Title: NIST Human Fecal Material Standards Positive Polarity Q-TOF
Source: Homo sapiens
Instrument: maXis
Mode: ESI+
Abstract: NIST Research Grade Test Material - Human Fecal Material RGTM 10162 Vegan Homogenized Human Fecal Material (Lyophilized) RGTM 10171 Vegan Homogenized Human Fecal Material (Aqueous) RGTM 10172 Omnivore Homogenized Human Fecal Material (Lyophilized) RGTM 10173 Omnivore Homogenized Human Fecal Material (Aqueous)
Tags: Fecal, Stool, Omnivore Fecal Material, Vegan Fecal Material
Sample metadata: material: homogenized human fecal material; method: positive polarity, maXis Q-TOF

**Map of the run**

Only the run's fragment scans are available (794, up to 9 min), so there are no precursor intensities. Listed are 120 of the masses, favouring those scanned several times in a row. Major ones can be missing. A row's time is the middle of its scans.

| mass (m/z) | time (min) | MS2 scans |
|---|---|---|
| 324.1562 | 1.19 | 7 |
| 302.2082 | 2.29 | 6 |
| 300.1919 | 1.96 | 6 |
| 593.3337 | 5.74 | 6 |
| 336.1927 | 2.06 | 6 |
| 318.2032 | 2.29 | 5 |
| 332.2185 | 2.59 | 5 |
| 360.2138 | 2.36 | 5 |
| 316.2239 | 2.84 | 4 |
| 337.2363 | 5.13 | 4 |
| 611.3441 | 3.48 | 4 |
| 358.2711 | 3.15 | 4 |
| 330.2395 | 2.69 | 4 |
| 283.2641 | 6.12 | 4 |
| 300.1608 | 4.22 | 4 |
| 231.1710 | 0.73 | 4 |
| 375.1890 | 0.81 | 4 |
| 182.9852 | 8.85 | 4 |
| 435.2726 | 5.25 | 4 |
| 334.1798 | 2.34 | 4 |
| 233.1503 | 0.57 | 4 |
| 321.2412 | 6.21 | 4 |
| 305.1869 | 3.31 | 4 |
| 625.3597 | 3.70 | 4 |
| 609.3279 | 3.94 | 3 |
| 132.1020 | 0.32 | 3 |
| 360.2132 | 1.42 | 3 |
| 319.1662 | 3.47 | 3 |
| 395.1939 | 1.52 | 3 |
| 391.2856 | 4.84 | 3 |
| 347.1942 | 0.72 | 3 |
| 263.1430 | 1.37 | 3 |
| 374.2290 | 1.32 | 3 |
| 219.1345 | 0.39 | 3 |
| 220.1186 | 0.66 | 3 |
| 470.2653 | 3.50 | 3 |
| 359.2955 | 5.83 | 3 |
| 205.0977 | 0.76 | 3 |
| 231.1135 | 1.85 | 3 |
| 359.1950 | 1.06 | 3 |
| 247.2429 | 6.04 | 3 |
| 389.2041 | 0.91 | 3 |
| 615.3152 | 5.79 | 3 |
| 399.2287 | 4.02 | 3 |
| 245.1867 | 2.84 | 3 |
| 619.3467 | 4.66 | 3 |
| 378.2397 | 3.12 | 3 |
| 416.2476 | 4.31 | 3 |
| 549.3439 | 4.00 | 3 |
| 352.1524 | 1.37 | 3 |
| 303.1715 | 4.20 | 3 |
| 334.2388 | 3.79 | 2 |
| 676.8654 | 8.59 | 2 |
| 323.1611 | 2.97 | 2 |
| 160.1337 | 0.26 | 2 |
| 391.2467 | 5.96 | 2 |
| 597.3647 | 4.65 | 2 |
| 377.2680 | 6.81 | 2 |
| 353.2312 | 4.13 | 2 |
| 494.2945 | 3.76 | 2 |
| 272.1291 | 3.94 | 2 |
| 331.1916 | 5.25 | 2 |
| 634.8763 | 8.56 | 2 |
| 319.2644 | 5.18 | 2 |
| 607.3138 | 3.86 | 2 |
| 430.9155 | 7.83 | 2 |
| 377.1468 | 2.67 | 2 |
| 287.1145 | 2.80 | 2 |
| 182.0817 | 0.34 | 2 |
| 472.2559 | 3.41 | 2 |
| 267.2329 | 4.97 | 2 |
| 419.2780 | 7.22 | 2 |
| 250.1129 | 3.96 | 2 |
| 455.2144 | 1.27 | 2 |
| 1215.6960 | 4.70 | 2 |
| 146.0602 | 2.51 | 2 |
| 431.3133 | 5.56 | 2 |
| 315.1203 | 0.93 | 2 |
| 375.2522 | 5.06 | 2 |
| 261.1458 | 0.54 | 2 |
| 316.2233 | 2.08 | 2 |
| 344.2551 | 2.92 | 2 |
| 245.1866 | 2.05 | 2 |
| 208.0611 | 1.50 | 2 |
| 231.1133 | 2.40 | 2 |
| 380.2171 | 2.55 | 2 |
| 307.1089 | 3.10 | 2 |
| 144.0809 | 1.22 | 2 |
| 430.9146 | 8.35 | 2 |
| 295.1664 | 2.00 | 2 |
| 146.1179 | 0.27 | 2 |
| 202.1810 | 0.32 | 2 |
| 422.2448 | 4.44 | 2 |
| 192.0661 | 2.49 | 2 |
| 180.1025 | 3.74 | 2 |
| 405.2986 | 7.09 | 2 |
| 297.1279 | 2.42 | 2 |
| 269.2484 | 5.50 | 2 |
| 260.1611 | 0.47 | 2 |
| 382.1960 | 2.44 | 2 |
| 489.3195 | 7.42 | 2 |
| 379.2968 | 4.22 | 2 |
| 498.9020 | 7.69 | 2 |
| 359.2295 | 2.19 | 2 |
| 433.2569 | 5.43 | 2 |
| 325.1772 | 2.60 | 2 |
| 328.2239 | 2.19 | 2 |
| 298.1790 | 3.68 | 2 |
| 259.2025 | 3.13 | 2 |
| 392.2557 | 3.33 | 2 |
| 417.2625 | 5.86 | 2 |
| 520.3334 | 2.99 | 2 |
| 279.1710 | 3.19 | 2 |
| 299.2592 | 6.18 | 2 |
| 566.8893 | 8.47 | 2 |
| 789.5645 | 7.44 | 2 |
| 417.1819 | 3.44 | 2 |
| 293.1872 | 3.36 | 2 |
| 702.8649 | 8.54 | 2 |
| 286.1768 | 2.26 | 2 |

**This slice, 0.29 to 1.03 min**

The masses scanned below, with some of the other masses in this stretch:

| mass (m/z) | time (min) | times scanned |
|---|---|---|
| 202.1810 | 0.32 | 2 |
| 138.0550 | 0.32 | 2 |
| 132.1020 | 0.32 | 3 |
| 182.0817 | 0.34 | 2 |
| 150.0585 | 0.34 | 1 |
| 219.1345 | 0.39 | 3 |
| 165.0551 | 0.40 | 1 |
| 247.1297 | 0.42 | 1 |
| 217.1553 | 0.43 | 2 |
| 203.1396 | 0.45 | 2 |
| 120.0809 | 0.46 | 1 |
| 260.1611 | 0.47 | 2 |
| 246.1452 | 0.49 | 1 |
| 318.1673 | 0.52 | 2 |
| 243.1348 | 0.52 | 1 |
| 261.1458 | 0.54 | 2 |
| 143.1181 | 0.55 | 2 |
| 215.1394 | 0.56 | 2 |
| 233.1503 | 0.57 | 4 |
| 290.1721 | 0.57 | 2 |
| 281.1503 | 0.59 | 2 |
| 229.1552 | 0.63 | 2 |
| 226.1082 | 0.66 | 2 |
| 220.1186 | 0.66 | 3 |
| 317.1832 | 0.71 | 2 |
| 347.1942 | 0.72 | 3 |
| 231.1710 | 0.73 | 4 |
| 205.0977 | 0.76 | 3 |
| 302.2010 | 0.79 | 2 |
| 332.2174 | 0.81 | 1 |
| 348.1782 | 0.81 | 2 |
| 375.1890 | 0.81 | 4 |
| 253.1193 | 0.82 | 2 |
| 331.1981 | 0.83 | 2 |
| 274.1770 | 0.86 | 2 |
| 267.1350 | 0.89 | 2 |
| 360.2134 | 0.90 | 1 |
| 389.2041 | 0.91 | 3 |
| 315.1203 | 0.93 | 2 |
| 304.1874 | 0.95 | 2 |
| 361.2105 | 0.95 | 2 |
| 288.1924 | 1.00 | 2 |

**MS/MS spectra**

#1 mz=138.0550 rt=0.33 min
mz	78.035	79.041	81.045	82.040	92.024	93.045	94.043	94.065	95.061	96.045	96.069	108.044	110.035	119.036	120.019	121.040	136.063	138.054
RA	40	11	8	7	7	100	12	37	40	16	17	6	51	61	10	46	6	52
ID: Ion formula C7H8NO2+; adduct and structure open.

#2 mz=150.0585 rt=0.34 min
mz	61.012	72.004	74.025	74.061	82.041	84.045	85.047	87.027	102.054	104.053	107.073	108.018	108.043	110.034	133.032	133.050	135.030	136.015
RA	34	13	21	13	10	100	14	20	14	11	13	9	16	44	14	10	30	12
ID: Neutral losses: NH3 to 133.032, CH2O2 to 104.053, CH4S to 102.054.

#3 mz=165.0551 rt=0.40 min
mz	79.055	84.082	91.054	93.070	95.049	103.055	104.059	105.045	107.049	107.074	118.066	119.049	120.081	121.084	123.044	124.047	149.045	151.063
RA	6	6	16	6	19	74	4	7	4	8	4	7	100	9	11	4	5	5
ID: Neutral losses: C2H2O to 123.044, C2H2O3 to 91.054. Fragments with one fitting formula: 123.044 C7H7O2+, 105.045 C6H5N2+, 103.055 C8H7+, 95.049 C6H7O+, 93.070 C7H9+, 91.054 C7H7+, 79.055 C6H7+. Commonly read as 91.054 (benzyl or tropylium), though other structures fit.

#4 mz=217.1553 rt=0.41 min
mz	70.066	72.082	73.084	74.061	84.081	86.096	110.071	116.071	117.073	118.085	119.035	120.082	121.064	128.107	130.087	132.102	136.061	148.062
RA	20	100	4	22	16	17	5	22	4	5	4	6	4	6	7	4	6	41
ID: Likely formula C10H20N2O3 ([M+H]+, ion C10H21N2O3+). Confidence 0.92. Class: Carboxylic acids and derivatives. A better scan would help confirm this.
Annotated peaks: 72.082 C4H10N+ (C6H11NO3 lost); 84.081 C5H10N+ (C5H11NO3 lost); 86.096 C5H12N+ (C5H9NO3 lost); 116.071 C5H10NO2+ (C5H11NO lost); 128.107 C7H14NO+ (C3H7NO2 lost); 130.087 C6H12NO2+ (C4H9NO lost)

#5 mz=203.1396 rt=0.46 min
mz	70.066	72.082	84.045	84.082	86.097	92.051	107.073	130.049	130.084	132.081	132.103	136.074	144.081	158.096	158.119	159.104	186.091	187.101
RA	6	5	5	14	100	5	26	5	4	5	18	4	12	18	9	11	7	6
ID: Likely formula C9H18N2O3 ([M+H]+, ion C9H19N2O3+). Confidence 0.75. Class: Carboxylic acids and derivatives. A better scan would help confirm this.
Structure candidates for C9H18N2O3 [M+H]+, most likely first: Ala-Ile, CCC(C)C(NC(=O)C(C)N)C(=O)O 0.10; 2-(3-aminopropanoylamino)-3-methylpentanoic acid, CCC(C)C(NC(=O)CCN)C(=O)O 0.04; Leu-ala, CC(C)CC(N)C(=O)NC(C)C(=O)O 0.04; other 0.82
Annotated peaks: 70.066 C4H8N+ (C5H11NO3 lost); 84.045 C4H6NO+ (C5H13NO2 lost); 84.082 C5H10N+ (C4H9NO3 lost); 86.097 C5H12N+ (C4H7NO3 lost); 107.073 C7H9N+•; 132.081 C9H10N+; 132.103 C6H14NO2+ (C3H5NO lost)

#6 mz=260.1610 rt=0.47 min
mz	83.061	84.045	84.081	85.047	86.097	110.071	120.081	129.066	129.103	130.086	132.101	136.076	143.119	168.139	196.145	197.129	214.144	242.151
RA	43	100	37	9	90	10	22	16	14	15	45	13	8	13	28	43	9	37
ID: [M+H]+ of C11H21N3O4; a weak lead is Gln-Leu, CC(C)CC(NC(=O)C(N)CCC(N)=O)C(=O)O or something close to it. Confidence 0.51. Class: Carboxylic acids and derivatives.
Annotated peaks: 83.061 C4H7N2+ (C7H15NO4 lost); 84.045 C4H6NO+ (C7H16N2O3 lost); 84.081 C5H10N+ (C6H12N2O4 lost); 86.097 C5H12N+ (C6H10N2O4 lost); 110.071 C5H8N3+ (C6H14O4 lost); 129.066 C5H9N2O2+ (C6H13NO2 lost); 129.103 C6H13N2O+ (C5H9NO3 lost); 130.086 C6H12NO2+ (C5H10N2O2 lost); 132.101 C6H14NO2+ (C5H8N2O2 lost); 136.076 C8H10NO+; 143.119 C7H15N2O+ (C4H7NO3 lost); 168.139 C10H18NO+ (CH4N2O3 lost); 196.145 C10H18N3O+ (CH2O2 + H2O lost); 197.129 C10H17N2O2+ (CH5NO2 lost); 242.151 C11H20N3O3+ (H2O lost)

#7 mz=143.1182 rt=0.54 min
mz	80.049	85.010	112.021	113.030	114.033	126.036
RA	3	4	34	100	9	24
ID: Tentative composition C7H15N2O+. May be an in-source fragment. Some main peaks are unassigned, so the spectrum may be mixed.

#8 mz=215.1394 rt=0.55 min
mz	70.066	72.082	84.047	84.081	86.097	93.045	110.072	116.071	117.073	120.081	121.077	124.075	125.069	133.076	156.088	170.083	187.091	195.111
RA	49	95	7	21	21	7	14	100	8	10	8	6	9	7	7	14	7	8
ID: Likely formula C10H18N2O3 ([M+H]+, ion C10H19N2O3+). Confidence 0.72. Class: Carboxylic acids and derivatives. A better scan would help confirm this.
Annotated peaks: 70.066 C4H8N+ (C6H11NO3 lost); 72.082 C4H10N+ (C6H9NO3 lost); 84.081 C5H10N+ (C5H9NO3 lost); 86.097 C5H12N+ (C5H7NO3 lost); 93.045 C5H5N2+; 116.071 C5H10NO2+ (C5H9NO lost); 121.077 C7H9N2+; 124.075 C7H10NO+ (C3H9NO2 lost); 133.076 C8H9N2+

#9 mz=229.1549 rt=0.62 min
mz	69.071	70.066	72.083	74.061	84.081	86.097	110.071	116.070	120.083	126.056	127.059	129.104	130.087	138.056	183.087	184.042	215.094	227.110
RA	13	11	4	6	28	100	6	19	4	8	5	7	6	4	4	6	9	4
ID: Likely formula C11H20N2O3 ([M+H]+, ion C11H21N2O3+). Confidence 0.80. Class: Carboxylic acids and derivatives.
Annotated peaks: 70.066 C4H8N+ (C7H13NO3 lost); 74.061 C3H8NO+ (C8H13NO2 lost); 84.081 C5H10N+ (C6H11NO3 lost); 86.097 C5H12N+ (C6H9NO3 lost); 116.070 C5H10NO2+ (C6H11NO lost); 126.056 C6H8NO2+ (C5H13NO lost); 130.087 C6H12NO2+ (C5H9NO lost)

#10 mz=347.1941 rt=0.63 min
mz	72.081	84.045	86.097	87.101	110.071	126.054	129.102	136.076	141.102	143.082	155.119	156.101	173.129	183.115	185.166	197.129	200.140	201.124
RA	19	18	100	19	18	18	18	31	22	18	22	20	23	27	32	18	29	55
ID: Fragments with one fitting formula: 155.119 C8H15N2O+, 143.082 C6H11N2O2+, 136.076 C8H10NO+, 129.102 C6H13N2O+, 110.071 C5H8N3+, 86.097 C5H12N+, 72.081 C4H10N+. Commonly read as 136.076 (tyrosine immonium), 110.071 (histidine immonium), 86.097 (leucine or isoleucine immonium), though other structures fit.

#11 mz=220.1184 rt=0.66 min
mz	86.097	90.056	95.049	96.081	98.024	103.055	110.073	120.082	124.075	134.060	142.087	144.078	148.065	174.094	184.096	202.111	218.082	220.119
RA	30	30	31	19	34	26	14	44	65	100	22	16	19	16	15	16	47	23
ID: Tentatively pantothenic acid, CC(C)(CO)C(O)C(=O)NCCC(=O)O (C9H17NO5, [M+H]+). Confidence 0.57.
Structure candidates for C9H17NO5 [M+H]+, most likely first: pantothenic acid, CC(C)(CO)C(O)C(=O)NCCC(=O)O 0.57; other 0.43
Annotated peaks: 86.097 C5H12N+ (C4H6O5 lost); 90.056 C3H8NO2+ (C6H10O3 lost); 95.049 C6H7O+; 96.081 C6H10N+ (C3H8O5 lost); 98.024 C4H4NO2+; 103.055 C8H7+; 134.060 C8H8NO+; 142.087 C7H12NO2+ (C2H6O3 lost); 220.119 C9H18NO5+ (precursor)

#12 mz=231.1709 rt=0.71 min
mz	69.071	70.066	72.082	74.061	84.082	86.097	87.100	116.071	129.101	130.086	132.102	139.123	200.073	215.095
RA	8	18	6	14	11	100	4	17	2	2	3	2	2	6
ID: [M+H]+ of C11H22N2O3; a weak lead is H-Ile-Val-OH, CCC(C)C(N)C(=O)NC(C(=O)O)C(C)C or something close to it. Confidence 0.57. Class: Carboxylic acids and derivatives.
Structure candidates for C11H22N2O3 [M+H]+, most likely first: H-Ile-Val-OH, CCC(C)C(N)C(=O)NC(C(=O)O)C(C)C 0.11; Leucylvaline, CC(C)CC(N)C(=O)NC(C(=O)O)C(C)C 0.09; other 0.80
Annotated peaks: 74.061 C3H8NO+ (C8H15NO2 lost); 84.082 C5H10N+ (C6H13NO3 lost); 86.097 C5H12N+ (C6H11NO3 lost); 116.071 C5H10NO2+ (C6H13NO lost)

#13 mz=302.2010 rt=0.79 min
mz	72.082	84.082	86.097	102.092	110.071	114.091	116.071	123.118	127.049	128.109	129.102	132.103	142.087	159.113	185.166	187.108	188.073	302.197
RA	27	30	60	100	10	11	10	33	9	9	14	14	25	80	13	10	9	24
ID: Fragments with one fitting formula: 123.118 C9H15+, 114.091 C6H12NO+, 110.071 C5H8N3+, 102.092 C5H12NO+, 86.097 C5H12N+, 84.082 C5H10N+. Commonly read as 86.097 (leucine or isoleucine immonium), 84.082 (lysine or pipecolate immonium), though other structures fit.

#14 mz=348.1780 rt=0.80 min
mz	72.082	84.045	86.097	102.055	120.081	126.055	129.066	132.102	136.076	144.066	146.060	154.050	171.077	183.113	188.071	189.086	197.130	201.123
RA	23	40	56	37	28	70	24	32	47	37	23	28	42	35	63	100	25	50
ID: Likely formula C14H25N3O7 ([M+H]+, ion C14H26N3O7+). Confidence 0.93.
Structure candidates for C14H25N3O7 [M+H]+, most likely first: Ser-Glu-Ile, CCC(C)C(NC(=O)C(CCC(=O)O)NC(=O)C(N)CO)C(=O)O 0.15; Ser-Glu-Leu, CC(C)CC(NC(=O)C(CCC(=O)O)NC(=O)C(N)CO)C(=O)O 0.07; other 0.78
Annotated peaks: 72.082 C4H10N+; 84.045 C4H6NO+; 86.097 C5H12N+; 102.055 C4H8NO2+; 126.055 C6H8NO2+; 129.066 C5H9N2O2+; 132.102 C6H14NO2+; 136.076 C8H10NO+; 144.066 C6H10NO3+; 146.060 C9H8NO+; 154.050 C7H8NO3+ (C7H18N2O4 lost); 171.077 C7H11N2O3+ (C7H15NO4 lost); 183.113 C9H15N2O2+ (C5H11NO5 lost); 188.071 C11H10NO2+; 189.086 C7H13N2O4+ (C7H13NO3 lost); 197.130 C10H17N2O2+ (C4H9NO5 lost); 201.123 C9H17N2O3+ (C5H9NO4 lost)

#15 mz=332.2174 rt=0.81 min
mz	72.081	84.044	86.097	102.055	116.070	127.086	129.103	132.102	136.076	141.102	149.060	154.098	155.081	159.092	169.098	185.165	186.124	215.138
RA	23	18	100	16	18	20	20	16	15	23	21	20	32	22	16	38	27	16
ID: Likely formula C15H29N3O5 ([M+H]+, ion C15H30N3O5+). A better scan would help confirm this. Confidence 0.78.
Structure candidates for C15H29N3O5 [M+H]+, most likely first: Val-Ile-Thr, CCC(C)C(NC(=O)C(N)C(C)C)C(=O)NC(C(=O)O)C(C)O 0.04; Val-Leu-Thr, CC(C)CC(NC(=O)C(N)C(C)C)C(=O)NC(C(=O)O)C(C)O 0.03; Leu-Ser-Ile, CCC(C)C(NC(=O)C(CO)NC(=O)C(N)CC(C)C)C(=O)O 0.03; other 0.90
Annotated peaks: 72.081 C4H10N+; 84.044 C4H6NO+; 86.097 C5H12N+; 102.055 C4H8NO2+; 116.070 C5H10NO2+; 127.086 C6H11N2O+; 129.103 C6H13N2O+; 132.102 C6H14NO2+; 136.076 C8H10NO+; 141.102 C7H13N2O+ (C8H17NO4 lost); 149.060 C9H9O2+; 154.098 C7H12N3O+ (C8H18O4 lost); 155.081 C7H11N2O2+ (C8H19NO3 lost); 159.092 C10H11N2+; 169.098 C8H13N2O2+ (C7H17NO3 lost); 185.165 C10H21N2O+ (C5H9NO4 lost); 186.124 C8H16N3O2+ (C7H14O3 lost)

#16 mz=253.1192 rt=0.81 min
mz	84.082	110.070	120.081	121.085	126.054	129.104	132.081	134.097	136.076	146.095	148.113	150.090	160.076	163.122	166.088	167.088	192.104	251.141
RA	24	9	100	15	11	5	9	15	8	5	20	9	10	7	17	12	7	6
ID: Likely formula C12H16N2O4 ([M+H]+, ion C12H17N2O4+). Confidence 0.79. Class: Carboxylic acids and derivatives.
Annotated peaks: 132.081 C9H10N+ (C3H7NO4 lost); 134.097 C9H12N+ (C3H5NO4 lost); 136.076 C8H10NO+ (C4H7NO3 lost); 148.113 C10H14N+ (C2H3NO4 lost); 160.076 C10H10NO+ (C2H7NO3 lost)

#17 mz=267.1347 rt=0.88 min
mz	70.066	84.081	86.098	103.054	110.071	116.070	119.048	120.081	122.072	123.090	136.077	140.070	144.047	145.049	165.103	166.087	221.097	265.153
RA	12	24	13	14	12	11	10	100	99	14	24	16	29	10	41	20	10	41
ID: [M+H]+ of C13H18N2O4; a weak lead is H-Thr-Phe-OH, CC(O)C(N)C(=O)NC(Cc1ccccc1)C(=O)O or something close to it. Confidence 0.54. Class: Carboxylic acids and derivatives.
Structure candidates for C13H18N2O4 [M+H]+, most likely first: H-Thr-Phe-OH, CC(O)C(N)C(=O)NC(Cc1ccccc1)C(=O)O 0.23; other 0.77
Annotated peaks: 70.066 C4H8N+ (C9H11NO4 lost); 84.081 C5H10N+ (C8H9NO4 lost); 103.054 C8H7+ (C5H12N2O4 lost); 116.070 C5H10NO2+ (C8H9NO2 lost); 119.048 C8H7O+ (C5H12N2O3 lost); 140.070 C7H10NO2+ (C6H9NO2 lost); 165.103 C9H13N2O+ (C4H6O3 lost); 166.087 C9H12NO2+ (C4H7NO2 lost)

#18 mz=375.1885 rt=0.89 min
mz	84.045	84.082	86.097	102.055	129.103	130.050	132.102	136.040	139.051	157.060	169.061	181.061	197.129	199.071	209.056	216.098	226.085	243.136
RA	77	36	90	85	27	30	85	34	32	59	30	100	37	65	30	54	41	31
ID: Likely formula C15H26N4O7 ([M+H]+, ion C15H27N4O7+). A better scan would help confirm this. Confidence 0.86.
Structure candidates for C15H26N4O7 [M+H]+, most likely first: Glu-Asn-Leu, CC(C)CC(NC(=O)C(CC(N)=O)NC(=O)C(N)CCC(=O)O)C(=O)O 0.06; Asn-Glu-Ile, CCC(C)C(NC(=O)C(CCC(=O)O)NC(=O)C(N)CC(N)=O)C(=O)O 0.06; other 0.88
Annotated peaks: 84.045 C4H6NO+; 84.082 C5H10N+; 86.097 C5H12N+; 102.055 C4H8NO2+; 129.103 C6H13N2O+; 130.050 C5H8NO3+; 132.102 C6H14NO2+; 136.040 C7H6NO2+; 139.051 C6H7N2O2+; 157.060 C6H9N2O3+; 169.061 C7H9N2O3+; 181.061 C8H9N2O3+ (C7H18N2O4 lost); 197.129 C10H17N2O2+ (C5H10N2O5 lost); 199.071 C8H11N2O4+ (C7H16N2O3 lost); 216.098 C8H14N3O4+ (C7H13NO3 lost); 243.136 C14H17N3O+•

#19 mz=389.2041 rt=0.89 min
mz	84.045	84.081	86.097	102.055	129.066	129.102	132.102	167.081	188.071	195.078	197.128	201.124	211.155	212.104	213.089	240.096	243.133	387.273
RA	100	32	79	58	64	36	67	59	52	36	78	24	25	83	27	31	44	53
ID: [M+H]+ of C16H28N4O7; a weak lead is Glu-Gln-Leu, CC(C)CC(NC(=O)C(CCC(N)=O)NC(=O)C(N)CCC(=O)O)C(=O)O or something close to it. Confidence 0.51.
Structure candidates for C16H28N4O7 [M+H]+, most likely first: Glu-Gln-Leu, CC(C)CC(NC(=O)C(CCC(N)=O)NC(=O)C(N)CCC(=O)O)C(=O)O 0.18; Gln-Glu-Ile, CCC(C)C(NC(=O)C(CCC(=O)O)NC(=O)C(N)CCC(N)=O)C(=O)O 0.06; Gln-Glu-Leu, CC(C)CC(NC(=O)C(CCC(=O)O)NC(=O)C(N)CCC(N)=O)C(=O)O 0.05; Glu-Gln-Ile, CCC(C)C(NC(=O)C(CCC(N)=O)NC(=O)C(N)CCC(=O)O)C(=O)O 0.04; other 0.67
Annotated peaks: 84.045 C4H6NO+; 84.081 C5H10N+; 86.097 C5H12N+; 102.055 C4H8NO2+; 129.066 C5H9N2O2+; 129.102 C6H13N2O+; 132.102 C6H14NO2+; 167.081 C8H11N2O2+; 188.071 C11H10NO2+; 197.128 C10H17N2O2+ (C6H12N2O5 lost); 201.124 C9H17N2O3+ (C7H12N2O4 lost); 211.155 C10H19N4O+ (C6H10O6 lost); 212.104 C9H14N3O3+ (C7H15NO4 lost)

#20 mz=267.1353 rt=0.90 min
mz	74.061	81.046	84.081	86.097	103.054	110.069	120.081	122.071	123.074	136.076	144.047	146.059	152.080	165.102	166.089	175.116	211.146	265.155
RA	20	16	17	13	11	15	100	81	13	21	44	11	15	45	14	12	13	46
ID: Ion formula C13H19N2O4+; adduct and structure open. A better scan would help confirm this.

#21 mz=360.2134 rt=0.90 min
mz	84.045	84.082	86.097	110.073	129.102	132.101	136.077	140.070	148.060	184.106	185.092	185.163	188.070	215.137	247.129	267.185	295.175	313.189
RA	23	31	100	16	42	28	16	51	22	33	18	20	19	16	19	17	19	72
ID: Likely formula C16H29N3O6 ([M+H]+, ion C16H30N3O6+). Confidence 0.71.
Annotated peaks: 84.045 C4H6NO+; 84.082 C5H10N+; 86.097 C5H12N+; 129.102 C6H13N2O+; 136.077 C8H10NO+; 148.060 C5H10NO4+; 185.092 C8H13N2O3+ (C8H17NO3 lost); 188.070 C11H10NO2+; 247.129 C10H19N2O5+ (C6H11NO lost)

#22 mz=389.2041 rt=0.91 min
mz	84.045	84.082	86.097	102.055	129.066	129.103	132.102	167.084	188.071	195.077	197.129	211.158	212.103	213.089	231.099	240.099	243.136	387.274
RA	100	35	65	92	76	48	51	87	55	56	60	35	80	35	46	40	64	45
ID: [M+H]+ of C16H28N4O7; a weak lead is Glu-Gln-Leu, CC(C)CC(NC(=O)C(CCC(N)=O)NC(=O)C(N)CCC(=O)O)C(=O)O or something close to it. Confidence 0.51.
Structure candidates for C16H28N4O7 [M+H]+, most likely first: Glu-Gln-Leu, CC(C)CC(NC(=O)C(CCC(N)=O)NC(=O)C(N)CCC(=O)O)C(=O)O 0.18; Gln-Glu-Ile, CCC(C)C(NC(=O)C(CCC(=O)O)NC(=O)C(N)CCC(N)=O)C(=O)O 0.06; Gln-Glu-Leu, CC(C)CC(NC(=O)C(CCC(=O)O)NC(=O)C(N)CCC(N)=O)C(=O)O 0.05; Glu-Gln-Ile, CCC(C)C(NC(=O)C(CCC(N)=O)NC(=O)C(N)CCC(=O)O)C(=O)O 0.04; other 0.67
Annotated peaks: 84.045 C4H6NO+; 84.082 C5H10N+; 86.097 C5H12N+; 102.055 C4H8NO2+; 129.066 C5H9N2O2+; 129.103 C6H13N2O+; 132.102 C6H14NO2+; 188.071 C11H10NO2+; 195.077 C9H11N2O3+ (C7H18N2O4 lost); 197.129 C10H17N2O2+ (C6H12N2O5 lost); 212.103 C9H14N3O3+ (C7H15NO4 lost); 213.089 C12H11N3O+•; 240.099 C10H14N3O4+ (C6H15NO3 lost); 243.136 C14H17N3O+•

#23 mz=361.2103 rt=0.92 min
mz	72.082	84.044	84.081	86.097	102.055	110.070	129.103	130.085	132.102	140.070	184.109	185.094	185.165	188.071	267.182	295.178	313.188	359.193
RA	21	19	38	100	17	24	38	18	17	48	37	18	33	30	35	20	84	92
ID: Fragments with one fitting formula: 129.103 C6H13N2O+, 102.055 C4H8NO2+, 86.097 C5H12N+, 84.081 C5H10N+, 84.044 C4H6NO+, 72.082 C4H10N+. Commonly read as 86.097 (leucine or isoleucine immonium), 84.081 (lysine or pipecolate immonium), 84.044 (glutamate or glutamine fragment), though other structures fit.

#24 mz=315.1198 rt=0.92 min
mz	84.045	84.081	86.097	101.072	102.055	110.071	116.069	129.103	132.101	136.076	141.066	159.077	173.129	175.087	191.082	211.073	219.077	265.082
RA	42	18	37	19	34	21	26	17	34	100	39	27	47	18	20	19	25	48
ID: Likely formula C13H18N2O7 ([M+H]+, ion C13H19N2O7+). A better scan would help confirm this. Confidence 0.86.
Annotated peaks: 84.045 C4H6NO+; 84.081 C5H10N+; 86.097 C5H12N+; 102.055 C4H8NO2+; 129.103 C6H13N2O+ (C7H6O6 lost); 132.101 C6H14NO2+ (C7H5NO5 lost); 136.076 C8H10NO+ (C5H9NO6 lost); 141.066 C6H9N2O2+ (C7H10O5 lost); 159.077 C6H11N2O3+ (C7H8O4 lost); 175.087 C10H11N2O+ (C3H8O6 lost); 191.082 C10H11N2O2+ (C3H8O5 lost); 219.077 C11H11N2O3+; 265.082 C12H13N2O5+

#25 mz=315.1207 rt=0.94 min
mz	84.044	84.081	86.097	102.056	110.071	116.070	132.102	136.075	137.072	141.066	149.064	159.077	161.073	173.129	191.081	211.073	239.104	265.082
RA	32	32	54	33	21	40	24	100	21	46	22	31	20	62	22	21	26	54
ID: Likely formula C13H18N2O7 ([M+H]+, ion C13H19N2O7+). A better scan would help confirm this. Confidence 0.71.
Annotated peaks: 84.044 C4H6NO+; 84.081 C5H10N+; 86.097 C5H12N+; 116.070 C5H10NO2+ (C8H9NO5 lost); 132.102 C6H14NO2+ (C7H5NO5 lost); 136.075 C8H10NO+ (C5H9NO6 lost); 141.066 C6H9N2O2+ (C7H10O5 lost); 159.077 C6H11N2O3+ (C7H8O4 lost); 191.081 C10H11N2O2+ (C3H8O5 lost); 239.104 C11H15N2O4+ (C2H4O3 lost); 265.082 C12H13N2O5+

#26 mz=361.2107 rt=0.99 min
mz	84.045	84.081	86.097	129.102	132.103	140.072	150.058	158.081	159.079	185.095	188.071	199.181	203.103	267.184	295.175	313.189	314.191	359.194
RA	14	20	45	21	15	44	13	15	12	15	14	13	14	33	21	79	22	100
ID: Fragments with one fitting formula: 86.097 C5H12N+, 84.081 C5H10N+, 84.045 C4H6NO+. Commonly read as 86.097 (leucine or isoleucine immonium), 84.081 (lysine or pipecolate immonium), though other structures fit.

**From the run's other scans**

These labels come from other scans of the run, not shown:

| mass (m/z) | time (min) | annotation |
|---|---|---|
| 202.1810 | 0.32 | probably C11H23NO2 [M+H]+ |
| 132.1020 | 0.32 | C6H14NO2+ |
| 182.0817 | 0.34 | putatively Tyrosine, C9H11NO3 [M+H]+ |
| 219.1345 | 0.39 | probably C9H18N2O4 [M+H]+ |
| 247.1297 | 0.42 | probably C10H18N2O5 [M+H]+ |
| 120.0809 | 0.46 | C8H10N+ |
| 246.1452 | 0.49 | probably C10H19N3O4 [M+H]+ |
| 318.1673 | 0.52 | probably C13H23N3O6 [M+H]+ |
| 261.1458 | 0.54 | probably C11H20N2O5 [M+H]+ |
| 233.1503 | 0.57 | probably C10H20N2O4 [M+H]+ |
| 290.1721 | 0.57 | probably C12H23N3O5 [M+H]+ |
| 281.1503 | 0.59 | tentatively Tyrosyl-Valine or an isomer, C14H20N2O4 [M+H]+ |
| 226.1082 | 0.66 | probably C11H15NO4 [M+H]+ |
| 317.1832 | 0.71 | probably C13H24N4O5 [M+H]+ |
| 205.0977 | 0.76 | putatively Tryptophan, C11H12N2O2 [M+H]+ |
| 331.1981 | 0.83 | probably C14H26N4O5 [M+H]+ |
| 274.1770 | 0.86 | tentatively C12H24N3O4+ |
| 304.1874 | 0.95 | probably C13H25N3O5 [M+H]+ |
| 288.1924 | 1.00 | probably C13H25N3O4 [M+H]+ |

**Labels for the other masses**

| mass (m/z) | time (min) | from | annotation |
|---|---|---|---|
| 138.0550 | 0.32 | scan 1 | probably C7H8NO2+ |
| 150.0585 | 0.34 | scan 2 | no label |
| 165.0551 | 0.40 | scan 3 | no label |
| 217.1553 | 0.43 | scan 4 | probably C10H20N2O3 [M+H]+ |
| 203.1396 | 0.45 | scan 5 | probably C9H18N2O3 [M+H]+ |
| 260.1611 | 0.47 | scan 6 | tentatively Gln-Leu or an isomer, C11H21N3O4 [M+H]+ |
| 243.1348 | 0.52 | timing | probably [M+H-NH3]+ of the molecule that gives 260.1611 (tentatively Gln-Leu or an isomer) |
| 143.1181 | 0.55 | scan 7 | tentatively C7H15N2O+ (the spectrum may be mixed) |
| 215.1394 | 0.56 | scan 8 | probably C10H18N2O3 [M+H]+ |
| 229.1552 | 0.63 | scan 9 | probably C11H20N2O3 [M+H]+ |
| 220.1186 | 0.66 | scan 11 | tentatively pantothenic acid, C9H17NO5 [M+H]+ |
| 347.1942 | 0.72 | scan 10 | no label |
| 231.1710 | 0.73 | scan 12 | tentatively H-Ile-Val-OH or an isomer, C11H22N2O3 [M+H]+ |
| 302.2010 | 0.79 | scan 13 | no label |
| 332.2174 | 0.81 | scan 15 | probably C15H29N3O5 [M+H]+ |
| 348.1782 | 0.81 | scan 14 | probably C14H25N3O7 [M+H]+ |
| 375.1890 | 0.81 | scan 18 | probably C15H26N4O7 [M+H]+ |
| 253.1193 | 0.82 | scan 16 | probably C12H16N2O4 [M+H]+ |
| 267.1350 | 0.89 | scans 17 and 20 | tentatively H-Thr-Phe-OH or an isomer, C13H18N2O4 [M+H]+ |
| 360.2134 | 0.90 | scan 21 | probably C16H29N3O6 [M+H]+ |
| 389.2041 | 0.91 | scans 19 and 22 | tentatively Glu-Gln-Leu or an isomer, C16H28N4O7 [M+H]+ |
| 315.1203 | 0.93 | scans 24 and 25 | probably C13H18N2O7 [M+H]+ |
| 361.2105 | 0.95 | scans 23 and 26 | no label |

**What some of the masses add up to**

- At 0.47 min, 2 masses probably come from one molecule, tentatively Gln-Leu or an isomer (C11H21N3O4): 260.1611 [M+H]+ and 243.1348 [M+H-NH3]+.